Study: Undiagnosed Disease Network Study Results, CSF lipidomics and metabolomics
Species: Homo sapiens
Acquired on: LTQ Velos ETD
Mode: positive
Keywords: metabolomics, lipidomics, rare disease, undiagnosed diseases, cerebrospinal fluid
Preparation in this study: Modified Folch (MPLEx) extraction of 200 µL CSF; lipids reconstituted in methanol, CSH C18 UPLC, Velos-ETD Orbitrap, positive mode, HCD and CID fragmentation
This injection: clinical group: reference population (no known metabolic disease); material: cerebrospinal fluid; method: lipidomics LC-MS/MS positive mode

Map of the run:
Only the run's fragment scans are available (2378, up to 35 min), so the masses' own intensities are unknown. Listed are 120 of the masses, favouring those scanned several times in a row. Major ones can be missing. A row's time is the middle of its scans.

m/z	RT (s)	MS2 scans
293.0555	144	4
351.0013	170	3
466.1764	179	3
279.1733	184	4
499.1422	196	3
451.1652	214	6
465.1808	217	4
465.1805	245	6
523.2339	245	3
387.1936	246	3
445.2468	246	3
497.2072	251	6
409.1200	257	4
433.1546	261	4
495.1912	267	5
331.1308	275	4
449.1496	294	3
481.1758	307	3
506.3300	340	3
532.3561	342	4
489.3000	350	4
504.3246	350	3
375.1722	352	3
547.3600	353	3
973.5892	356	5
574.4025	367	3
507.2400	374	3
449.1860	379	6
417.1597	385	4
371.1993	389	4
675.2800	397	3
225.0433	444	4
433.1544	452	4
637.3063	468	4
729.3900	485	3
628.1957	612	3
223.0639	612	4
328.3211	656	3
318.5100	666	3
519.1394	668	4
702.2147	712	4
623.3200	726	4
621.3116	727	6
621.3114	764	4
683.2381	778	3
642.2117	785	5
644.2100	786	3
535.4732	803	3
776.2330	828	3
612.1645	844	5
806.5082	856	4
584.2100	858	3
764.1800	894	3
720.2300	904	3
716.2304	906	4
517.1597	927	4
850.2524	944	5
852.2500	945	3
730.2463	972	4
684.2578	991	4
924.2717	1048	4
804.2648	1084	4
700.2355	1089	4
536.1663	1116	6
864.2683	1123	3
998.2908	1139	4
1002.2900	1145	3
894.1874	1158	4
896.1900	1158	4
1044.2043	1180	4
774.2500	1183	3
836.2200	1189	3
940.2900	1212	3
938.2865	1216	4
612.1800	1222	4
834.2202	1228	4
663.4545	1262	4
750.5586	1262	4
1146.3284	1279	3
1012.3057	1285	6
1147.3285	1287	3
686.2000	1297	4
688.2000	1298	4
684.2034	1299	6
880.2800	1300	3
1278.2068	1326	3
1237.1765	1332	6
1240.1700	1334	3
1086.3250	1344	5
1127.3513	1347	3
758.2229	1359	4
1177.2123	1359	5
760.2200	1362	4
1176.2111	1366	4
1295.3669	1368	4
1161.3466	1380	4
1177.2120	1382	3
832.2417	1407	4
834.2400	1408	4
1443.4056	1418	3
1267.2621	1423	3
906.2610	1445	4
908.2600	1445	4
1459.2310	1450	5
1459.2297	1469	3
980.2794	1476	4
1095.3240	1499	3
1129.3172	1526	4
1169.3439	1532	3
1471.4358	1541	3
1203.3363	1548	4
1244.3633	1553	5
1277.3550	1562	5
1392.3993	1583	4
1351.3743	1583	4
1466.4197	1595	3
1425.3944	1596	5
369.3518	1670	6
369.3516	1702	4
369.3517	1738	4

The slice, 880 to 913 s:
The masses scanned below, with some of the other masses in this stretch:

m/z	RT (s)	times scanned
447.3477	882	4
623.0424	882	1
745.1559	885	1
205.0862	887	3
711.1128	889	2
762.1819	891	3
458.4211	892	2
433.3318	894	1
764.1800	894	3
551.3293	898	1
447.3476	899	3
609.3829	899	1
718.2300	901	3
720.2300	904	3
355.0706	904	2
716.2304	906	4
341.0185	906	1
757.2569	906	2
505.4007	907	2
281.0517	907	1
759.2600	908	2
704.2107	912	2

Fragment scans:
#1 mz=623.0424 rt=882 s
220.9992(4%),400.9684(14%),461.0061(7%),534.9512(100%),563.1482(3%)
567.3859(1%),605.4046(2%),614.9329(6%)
Ranked ion formulas (unconfirmed): C18H25O20P2+ 0.12; C23H21NaO17P+ 0.10.

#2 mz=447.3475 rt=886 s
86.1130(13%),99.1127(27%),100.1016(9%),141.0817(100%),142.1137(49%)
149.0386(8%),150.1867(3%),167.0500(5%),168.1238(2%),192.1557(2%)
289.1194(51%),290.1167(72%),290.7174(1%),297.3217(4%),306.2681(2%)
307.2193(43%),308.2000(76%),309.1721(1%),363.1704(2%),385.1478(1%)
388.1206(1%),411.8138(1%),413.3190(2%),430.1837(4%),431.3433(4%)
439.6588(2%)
Tentative composition C28H47O4+. This scan alone may not settle the call. Some main peaks are unassigned, so the spectrum may be mixed.

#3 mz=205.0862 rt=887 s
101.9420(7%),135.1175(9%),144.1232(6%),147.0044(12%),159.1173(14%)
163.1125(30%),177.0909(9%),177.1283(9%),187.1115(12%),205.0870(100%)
Tentative composition C12H13O3+. This scan alone may not settle the call.

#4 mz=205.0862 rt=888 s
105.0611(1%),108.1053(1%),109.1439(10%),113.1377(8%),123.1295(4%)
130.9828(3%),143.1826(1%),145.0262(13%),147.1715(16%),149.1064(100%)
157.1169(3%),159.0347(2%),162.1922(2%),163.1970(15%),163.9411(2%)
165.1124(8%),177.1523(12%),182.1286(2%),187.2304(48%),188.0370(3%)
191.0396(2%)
Tentative composition C12H13O3+. This scan alone may not settle the call. Some main peaks are unassigned, so the spectrum may be mixed.

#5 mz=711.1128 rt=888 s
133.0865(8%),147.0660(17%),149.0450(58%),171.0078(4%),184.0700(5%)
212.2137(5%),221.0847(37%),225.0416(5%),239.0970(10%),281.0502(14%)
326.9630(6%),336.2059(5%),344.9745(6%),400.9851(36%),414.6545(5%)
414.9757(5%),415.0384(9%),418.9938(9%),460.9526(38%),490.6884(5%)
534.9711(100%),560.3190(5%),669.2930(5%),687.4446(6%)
Reads as siloxane background ion.

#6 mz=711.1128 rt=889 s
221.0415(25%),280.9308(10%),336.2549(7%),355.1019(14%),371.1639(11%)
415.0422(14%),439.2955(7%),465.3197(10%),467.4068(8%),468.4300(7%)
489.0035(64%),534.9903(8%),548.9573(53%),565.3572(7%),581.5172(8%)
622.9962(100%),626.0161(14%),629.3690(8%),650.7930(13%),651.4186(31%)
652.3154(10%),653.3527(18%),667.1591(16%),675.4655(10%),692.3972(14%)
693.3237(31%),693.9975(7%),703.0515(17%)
Reads as siloxane background ion. This scan alone may not settle the call.

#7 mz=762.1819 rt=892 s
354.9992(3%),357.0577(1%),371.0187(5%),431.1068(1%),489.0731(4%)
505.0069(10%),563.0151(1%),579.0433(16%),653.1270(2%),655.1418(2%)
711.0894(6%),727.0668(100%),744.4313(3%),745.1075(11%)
Reads as siloxane background ion. This scan alone may not settle the call.

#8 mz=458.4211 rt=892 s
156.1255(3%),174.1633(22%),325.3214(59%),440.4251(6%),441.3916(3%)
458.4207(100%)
Tentative composition C27H56NO4+. This scan alone may not settle the call.

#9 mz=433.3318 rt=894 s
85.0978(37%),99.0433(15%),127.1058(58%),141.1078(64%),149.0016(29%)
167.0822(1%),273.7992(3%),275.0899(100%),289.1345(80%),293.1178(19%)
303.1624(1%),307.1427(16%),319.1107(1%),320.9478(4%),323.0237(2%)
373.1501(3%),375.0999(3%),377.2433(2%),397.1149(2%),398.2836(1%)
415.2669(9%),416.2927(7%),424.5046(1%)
Tentative composition C27H45O4+. This scan alone may not settle the call. Some main peaks are unassigned, so the spectrum may be mixed.

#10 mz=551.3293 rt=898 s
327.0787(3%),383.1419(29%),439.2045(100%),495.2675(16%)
Tentatively bis(2,4-ditert-butylphenyl) phenyl phosphate, CC(C)(C)c1ccc(OP(=O)(Oc2ccccc2)Oc2ccc(C(C)(C)C)cc2C(C)(C)C)c(C(C)(C)C)c1 (C34H47O4P, [M+H]+). Class: Organic phosphoric acids and derivatives.
Peak assignments:
  495.2675 = C30H40O4P+ (loss of C4H8)
  439.2045 = C26H32O4P+
  383.1419 = C22H24O4P+
Ranked candidates for C34H47O4P [M+H]+:
  bis(2,4-ditert-butylphenyl) phenyl phosphate, CC(C)(C)c1ccc(OP(=O)(Oc2ccccc2)Oc2ccc(C(C)(C)C)cc2C(C)(C)C)c(C(C)(C)C)c1 0.55
  not listed 0.45

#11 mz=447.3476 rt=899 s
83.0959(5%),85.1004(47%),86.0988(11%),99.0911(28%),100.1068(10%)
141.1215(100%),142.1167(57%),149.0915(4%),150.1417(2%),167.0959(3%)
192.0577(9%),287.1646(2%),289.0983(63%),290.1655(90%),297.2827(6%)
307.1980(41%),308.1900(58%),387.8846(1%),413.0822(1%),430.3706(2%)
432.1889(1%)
Tentative composition C28H47O4+. This scan alone may not settle the call. Some main peaks are unassigned, so the spectrum may be mixed.

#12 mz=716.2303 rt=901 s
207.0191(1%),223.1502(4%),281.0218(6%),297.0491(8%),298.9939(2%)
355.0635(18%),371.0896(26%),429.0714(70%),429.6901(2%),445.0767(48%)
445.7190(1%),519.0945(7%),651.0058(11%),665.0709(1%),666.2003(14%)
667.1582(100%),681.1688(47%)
Reads as siloxane background ion. This scan alone may not settle the call.

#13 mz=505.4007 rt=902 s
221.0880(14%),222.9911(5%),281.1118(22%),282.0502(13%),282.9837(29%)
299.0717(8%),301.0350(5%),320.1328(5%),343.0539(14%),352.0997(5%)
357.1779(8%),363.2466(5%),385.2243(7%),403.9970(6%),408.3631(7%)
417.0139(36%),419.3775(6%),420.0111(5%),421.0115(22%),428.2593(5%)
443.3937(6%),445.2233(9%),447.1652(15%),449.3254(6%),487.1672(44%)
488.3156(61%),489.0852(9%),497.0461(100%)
Tentative composition C30H53N2O4+. This scan alone may not settle the call. Some main peaks are unassigned, so the spectrum may be mixed.

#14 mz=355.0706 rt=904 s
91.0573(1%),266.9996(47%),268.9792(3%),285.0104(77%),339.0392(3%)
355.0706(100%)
Reads as siloxane background ion.

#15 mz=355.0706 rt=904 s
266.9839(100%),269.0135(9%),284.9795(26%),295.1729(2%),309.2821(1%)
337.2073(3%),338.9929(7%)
Reads as siloxane background ion. This scan alone may not settle the call.

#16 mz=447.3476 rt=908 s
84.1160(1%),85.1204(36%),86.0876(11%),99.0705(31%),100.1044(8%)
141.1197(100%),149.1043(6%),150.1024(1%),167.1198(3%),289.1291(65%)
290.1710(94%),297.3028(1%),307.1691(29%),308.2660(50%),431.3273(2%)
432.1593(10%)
Tentative composition C28H47O4+. This scan alone may not settle the call. Some main peaks are unassigned, so the spectrum may be mixed.

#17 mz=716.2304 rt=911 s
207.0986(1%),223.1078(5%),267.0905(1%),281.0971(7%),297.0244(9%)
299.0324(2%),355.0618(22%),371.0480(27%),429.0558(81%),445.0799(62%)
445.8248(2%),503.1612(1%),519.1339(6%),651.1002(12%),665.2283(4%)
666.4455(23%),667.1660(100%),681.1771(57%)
Reads as siloxane background ion. This scan alone may not settle the call.

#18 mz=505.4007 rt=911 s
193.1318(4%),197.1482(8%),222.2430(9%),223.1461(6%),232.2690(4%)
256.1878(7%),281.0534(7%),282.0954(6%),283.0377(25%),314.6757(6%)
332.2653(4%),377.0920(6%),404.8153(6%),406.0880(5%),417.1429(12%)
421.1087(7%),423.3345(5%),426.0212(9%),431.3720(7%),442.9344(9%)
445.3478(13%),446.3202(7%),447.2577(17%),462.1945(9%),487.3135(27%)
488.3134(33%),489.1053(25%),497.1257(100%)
Tentative composition C30H53N2O4+. This scan alone may not settle the call. Some main peaks are unassigned, so the spectrum may be mixed.

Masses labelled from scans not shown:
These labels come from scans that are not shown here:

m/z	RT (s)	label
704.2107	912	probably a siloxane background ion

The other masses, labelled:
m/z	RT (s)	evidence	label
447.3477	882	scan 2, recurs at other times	tentatively C28H47O4+ (the spectrum may be mixed) (perhaps background, or a peak's tail)
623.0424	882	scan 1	unlabelled
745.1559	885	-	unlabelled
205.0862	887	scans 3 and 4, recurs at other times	tentatively C12H13O3+ (perhaps background, or a peak's tail)
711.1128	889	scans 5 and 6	probably a siloxane background ion
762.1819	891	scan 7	probably a siloxane background ion
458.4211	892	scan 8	tentatively C27H56NO4+
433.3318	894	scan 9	tentatively C27H45O4+ (the spectrum may be mixed)
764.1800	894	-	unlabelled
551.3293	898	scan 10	tentatively bis(2,4-ditert-butylphenyl) phenyl phosphate, C34H47O4P [M+H]+, usually a lab contaminant
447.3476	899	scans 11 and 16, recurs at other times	tentatively C28H47O4+ (the spectrum may be mixed) (perhaps background, or a peak's tail)
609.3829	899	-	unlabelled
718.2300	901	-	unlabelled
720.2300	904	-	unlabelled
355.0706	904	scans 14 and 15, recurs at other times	probably a siloxane background ion (perhaps background, or a peak's tail)
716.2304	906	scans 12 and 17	probably a siloxane background ion
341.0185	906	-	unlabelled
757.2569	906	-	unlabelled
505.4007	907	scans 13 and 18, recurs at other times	tentatively C30H53N2O4+ (the spectrum may be mixed) (perhaps background, or a peak's tail)
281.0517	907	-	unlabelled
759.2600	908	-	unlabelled